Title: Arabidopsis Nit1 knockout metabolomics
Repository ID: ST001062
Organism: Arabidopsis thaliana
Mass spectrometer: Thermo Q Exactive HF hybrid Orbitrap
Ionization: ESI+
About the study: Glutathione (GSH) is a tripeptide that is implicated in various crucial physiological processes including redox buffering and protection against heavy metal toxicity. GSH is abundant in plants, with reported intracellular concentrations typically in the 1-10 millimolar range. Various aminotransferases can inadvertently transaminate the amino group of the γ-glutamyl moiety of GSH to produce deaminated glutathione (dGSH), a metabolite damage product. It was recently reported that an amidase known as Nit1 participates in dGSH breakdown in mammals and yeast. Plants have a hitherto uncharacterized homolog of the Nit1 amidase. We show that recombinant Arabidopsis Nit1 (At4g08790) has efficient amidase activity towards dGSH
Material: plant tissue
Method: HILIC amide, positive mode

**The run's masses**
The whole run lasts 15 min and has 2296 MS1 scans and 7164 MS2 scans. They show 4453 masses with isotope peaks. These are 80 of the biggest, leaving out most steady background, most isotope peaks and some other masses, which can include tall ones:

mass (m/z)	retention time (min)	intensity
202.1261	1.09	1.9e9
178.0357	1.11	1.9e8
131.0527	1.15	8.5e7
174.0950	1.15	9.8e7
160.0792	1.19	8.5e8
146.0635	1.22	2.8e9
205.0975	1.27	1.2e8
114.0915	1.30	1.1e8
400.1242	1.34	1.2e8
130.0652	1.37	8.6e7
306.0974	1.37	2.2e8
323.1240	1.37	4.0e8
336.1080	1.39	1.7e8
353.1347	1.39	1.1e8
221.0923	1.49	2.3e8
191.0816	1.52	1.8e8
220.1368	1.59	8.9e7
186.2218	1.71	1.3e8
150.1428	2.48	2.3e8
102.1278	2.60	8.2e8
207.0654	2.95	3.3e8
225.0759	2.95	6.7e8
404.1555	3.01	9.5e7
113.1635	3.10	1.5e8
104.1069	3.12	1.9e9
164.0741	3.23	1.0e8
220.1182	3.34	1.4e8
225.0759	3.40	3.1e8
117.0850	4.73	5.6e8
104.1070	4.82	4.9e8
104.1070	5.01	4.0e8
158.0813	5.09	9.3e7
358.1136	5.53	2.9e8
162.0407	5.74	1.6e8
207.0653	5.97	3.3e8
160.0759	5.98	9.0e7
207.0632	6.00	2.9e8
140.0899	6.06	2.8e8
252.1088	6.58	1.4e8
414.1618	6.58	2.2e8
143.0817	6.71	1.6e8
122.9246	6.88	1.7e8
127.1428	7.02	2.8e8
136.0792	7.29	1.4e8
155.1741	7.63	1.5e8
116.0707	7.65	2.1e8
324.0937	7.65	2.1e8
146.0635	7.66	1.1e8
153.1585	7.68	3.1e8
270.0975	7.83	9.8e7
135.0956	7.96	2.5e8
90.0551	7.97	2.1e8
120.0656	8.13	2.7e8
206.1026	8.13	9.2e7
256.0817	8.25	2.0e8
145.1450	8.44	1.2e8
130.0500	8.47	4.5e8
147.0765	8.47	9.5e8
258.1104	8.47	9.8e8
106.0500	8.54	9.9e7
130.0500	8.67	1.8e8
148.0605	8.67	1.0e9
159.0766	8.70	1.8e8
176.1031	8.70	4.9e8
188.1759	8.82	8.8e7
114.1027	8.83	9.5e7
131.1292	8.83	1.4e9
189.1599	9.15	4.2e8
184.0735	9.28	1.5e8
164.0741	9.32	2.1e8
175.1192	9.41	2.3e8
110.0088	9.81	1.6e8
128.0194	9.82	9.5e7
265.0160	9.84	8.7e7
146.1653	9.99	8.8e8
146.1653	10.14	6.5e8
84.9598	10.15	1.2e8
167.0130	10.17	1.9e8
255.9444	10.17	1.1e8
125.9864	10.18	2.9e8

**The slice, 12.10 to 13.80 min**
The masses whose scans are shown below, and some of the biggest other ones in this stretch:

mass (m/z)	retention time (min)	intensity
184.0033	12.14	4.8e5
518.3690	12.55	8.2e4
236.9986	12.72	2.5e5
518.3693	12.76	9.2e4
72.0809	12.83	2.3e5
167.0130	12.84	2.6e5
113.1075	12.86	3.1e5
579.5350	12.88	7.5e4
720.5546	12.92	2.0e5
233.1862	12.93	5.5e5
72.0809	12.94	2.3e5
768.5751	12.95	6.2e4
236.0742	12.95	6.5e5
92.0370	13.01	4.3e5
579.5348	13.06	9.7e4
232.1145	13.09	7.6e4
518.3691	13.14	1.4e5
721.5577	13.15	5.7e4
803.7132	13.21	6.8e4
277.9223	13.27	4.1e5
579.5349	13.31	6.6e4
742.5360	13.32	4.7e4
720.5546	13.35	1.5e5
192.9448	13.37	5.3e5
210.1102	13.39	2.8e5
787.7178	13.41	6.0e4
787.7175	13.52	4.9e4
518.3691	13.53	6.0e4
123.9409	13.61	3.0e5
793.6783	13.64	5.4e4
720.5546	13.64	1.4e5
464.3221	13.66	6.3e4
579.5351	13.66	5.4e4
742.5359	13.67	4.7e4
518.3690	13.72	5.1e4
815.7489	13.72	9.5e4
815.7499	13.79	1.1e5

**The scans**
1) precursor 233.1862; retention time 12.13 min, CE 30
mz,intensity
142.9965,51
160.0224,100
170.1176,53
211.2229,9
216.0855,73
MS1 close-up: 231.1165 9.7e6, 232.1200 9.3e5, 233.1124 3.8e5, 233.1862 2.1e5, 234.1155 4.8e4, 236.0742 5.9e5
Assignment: Ion formula probably C11H25N2O3+. Some main peaks are unassigned, so the spectrum may be mixed. The spectrum may be mixed.

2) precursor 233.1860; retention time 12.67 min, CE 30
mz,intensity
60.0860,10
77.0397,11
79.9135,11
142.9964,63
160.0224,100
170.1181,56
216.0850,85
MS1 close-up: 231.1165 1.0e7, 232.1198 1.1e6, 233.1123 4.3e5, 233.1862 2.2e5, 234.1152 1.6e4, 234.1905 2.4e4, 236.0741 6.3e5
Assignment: Ion formula probably C11H25N2O3+. Some main peaks are unassigned, so the spectrum may be mixed. The spectrum may be mixed.

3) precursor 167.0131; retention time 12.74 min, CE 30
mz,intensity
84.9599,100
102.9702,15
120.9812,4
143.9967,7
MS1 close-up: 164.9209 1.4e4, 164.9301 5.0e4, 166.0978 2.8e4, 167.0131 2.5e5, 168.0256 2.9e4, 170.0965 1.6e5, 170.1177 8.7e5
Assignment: Reads as inorganic or metal-containing ion.

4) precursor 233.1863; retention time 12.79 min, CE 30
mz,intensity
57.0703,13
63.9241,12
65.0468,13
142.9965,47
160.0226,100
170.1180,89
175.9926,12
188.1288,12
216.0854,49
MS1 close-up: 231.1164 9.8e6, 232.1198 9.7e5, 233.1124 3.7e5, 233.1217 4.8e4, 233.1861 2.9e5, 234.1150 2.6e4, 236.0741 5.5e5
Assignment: Ion formula probably C11H25N2O3+. Some main peaks are unassigned, so the spectrum may be mixed. The spectrum may be mixed.

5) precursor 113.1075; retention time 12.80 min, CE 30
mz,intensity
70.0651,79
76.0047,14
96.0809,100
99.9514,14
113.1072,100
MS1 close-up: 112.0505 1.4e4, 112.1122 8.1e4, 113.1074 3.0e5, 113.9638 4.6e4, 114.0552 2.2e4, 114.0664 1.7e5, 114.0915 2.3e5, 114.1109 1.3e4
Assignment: Likely formula C6H12N2 ([M+H]+, ion C6H13N2+).
Peaks:
- 113.1072 C6H13N2+ (precursor)
- 96.0809 C6H10N+
- 70.0651 C4H8N+

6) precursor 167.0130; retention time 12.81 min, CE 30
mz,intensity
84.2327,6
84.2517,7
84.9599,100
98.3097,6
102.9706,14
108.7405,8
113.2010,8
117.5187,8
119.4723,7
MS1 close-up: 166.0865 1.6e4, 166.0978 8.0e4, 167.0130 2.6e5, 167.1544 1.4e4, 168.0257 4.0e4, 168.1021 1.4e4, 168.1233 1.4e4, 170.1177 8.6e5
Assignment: Reads as calcium adduct ion (CaC5H7N2O2+). A better scan would help confirm this.

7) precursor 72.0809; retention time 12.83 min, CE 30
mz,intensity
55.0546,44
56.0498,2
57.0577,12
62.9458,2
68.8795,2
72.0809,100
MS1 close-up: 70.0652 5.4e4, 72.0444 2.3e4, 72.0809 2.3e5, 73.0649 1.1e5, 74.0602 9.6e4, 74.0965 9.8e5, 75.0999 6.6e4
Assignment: Ion formula probably C4H10N+. May be an in-source fragment.
Peaks:
- 72.0809 C4H10N+ (precursor)
- 55.0546 C4H7+

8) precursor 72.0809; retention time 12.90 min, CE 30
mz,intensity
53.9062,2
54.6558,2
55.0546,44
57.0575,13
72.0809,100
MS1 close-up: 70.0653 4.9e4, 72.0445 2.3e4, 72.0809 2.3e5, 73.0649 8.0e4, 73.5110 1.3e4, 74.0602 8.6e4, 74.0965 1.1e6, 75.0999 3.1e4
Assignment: Composition C4H10N+; not identified further. May be an in-source fragment.
Peaks:
- 72.0809 C4H10N+ (precursor)
- 55.0546 C4H7+

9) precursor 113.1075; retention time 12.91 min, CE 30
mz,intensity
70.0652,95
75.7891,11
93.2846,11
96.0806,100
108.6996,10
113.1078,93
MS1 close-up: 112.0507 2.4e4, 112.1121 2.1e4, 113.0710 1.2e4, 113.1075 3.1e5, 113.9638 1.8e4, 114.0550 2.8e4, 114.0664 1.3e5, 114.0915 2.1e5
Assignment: Composition C6H13N2+; not identified further.
Possible structures for C6H12N2 [M+H]+ (probability):
- 2,4,5-trimethyl-2,3-dihydro-1H-imidazole, CC1=C(C)NC(C)N1 (0.07)
- 5,6-dimethyl-1,2,3,6-tetrahydropyrazine, CC1=NCCNC1C (0.07)
- 1,2,3,6,7,8-hexahydro-1,4-diazocine, C1=NCCNCCC1 (0.07)
- 1-[(2R)-pyrrolidin-2-yl]ethanimine, CC(=N)C1CCCN1 (0.03)
- none of these (0.76)
Peaks:
- 113.1078 C6H13N2+ (precursor)
- 96.0806 C6H10N+
- 70.0652 C4H8N+

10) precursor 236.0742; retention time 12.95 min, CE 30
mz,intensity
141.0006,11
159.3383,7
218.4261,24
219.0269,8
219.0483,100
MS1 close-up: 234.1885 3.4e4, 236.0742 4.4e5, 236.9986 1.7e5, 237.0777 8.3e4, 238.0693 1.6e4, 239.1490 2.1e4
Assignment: C12H10O2S, seen as [M+NH4]+; assigned to Diphenylsulfone, O=S(=O)(c1ccccc1)c1ccccc1. Likely class: Benzene and substituted derivatives.
Possible structures for C12H10O2S [M+NH4]+ (probability):
- Diphenylsulfone, O=S(=O)(c1ccccc1)c1ccccc1 (0.95)
- none of these (0.05)
Peaks:
- 219.0483 C12H11O2S+
- 141.0006 C6H5O2S+ from *S(=O)(=O)c1ccccc1

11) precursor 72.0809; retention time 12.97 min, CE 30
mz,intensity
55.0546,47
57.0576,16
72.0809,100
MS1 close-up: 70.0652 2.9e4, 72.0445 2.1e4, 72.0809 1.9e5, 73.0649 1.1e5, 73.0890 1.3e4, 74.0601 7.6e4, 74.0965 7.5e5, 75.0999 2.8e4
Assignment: Composition C4H10N+; not identified further. May be an in-source fragment.
Peaks:
- 72.0809 C4H10N+ (precursor)
- 55.0546 C4H7+

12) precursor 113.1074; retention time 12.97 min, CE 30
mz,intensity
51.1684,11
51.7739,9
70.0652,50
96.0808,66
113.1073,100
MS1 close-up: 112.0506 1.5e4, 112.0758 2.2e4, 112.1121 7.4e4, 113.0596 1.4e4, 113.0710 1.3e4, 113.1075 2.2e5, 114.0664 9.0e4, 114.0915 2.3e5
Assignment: Composition C6H13N2+; not identified further.
Possible structures for C6H12N2 [M+H]+ (probability):
- 2,4,5-trimethyl-2,3-dihydro-1H-imidazole, CC1=C(C)NC(C)N1 (0.07)
- 5,6-dimethyl-1,2,3,6-tetrahydropyrazine, CC1=NCCNC1C (0.07)
- 1,2,3,6,7,8-hexahydro-1,4-diazocine, C1=NCCNCCC1 (0.07)
- 1-[(2R)-pyrrolidin-2-yl]ethanimine, CC(=N)C1CCCN1 (0.03)
- none of these (0.76)
Peaks:
- 113.1073 C6H13N2+ (precursor)
- 96.0808 C6H10N+
- 70.0652 C4H8N+

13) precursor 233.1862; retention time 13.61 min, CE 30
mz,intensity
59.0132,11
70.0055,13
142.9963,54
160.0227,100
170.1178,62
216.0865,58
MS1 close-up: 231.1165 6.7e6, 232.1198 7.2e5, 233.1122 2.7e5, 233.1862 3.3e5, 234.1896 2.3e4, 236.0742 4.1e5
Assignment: Ion formula probably C11H25N2O3+. Some main peaks are unassigned, so the spectrum may be mixed.

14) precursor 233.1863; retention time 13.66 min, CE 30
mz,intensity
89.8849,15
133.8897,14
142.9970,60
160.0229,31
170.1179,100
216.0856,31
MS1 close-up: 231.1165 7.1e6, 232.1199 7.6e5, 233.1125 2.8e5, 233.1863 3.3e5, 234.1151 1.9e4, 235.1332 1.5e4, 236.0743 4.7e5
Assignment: Ion formula probably C11H25N2O3+. Some main peaks are unassigned, so the spectrum may be mixed.

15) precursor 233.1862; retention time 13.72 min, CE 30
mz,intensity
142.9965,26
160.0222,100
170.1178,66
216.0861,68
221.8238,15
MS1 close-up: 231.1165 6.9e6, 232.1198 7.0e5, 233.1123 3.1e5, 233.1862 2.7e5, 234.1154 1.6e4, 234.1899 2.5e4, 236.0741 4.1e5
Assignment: Ion formula probably C11H25N2O3+. Some main peaks are unassigned, so the spectrum may be mixed. The spectrum may be mixed.

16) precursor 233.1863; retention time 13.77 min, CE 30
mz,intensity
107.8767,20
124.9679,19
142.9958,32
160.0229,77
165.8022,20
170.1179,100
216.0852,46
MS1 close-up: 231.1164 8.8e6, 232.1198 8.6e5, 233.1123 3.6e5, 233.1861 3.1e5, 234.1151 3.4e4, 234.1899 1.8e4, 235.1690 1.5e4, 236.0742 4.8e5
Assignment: Ion formula probably C11H25N2O3+. Some main peaks are unassigned, so the spectrum may be mixed. The spectrum may be mixed.

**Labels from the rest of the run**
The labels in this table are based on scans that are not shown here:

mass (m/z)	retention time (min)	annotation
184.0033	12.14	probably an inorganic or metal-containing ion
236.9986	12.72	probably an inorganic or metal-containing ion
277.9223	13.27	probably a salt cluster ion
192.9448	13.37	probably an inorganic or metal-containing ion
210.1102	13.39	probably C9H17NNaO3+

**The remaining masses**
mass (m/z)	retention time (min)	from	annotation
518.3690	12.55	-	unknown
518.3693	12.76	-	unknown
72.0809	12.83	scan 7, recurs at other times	tentatively C4H10N+ (perhaps background, or a peak's tail)
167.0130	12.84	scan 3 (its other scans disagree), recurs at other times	probably an inorganic or metal-containing ion (perhaps background, or a peak's tail)
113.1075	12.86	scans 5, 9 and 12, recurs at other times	probably C6H12N2 [M+H]+ (perhaps background, or a peak's tail)
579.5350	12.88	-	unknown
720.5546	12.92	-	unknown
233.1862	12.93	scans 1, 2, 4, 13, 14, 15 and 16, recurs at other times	tentatively C11H25N2O3+ (the spectrum may be mixed) (perhaps background, or a peak's tail)
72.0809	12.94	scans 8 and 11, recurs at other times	C4H10N+ (perhaps background, or a peak's tail)
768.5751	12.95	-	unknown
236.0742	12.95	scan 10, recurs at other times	Diphenylsulfone, C12H10O2S [M+NH4]+, usually a lab contaminant (perhaps background, or a peak's tail)
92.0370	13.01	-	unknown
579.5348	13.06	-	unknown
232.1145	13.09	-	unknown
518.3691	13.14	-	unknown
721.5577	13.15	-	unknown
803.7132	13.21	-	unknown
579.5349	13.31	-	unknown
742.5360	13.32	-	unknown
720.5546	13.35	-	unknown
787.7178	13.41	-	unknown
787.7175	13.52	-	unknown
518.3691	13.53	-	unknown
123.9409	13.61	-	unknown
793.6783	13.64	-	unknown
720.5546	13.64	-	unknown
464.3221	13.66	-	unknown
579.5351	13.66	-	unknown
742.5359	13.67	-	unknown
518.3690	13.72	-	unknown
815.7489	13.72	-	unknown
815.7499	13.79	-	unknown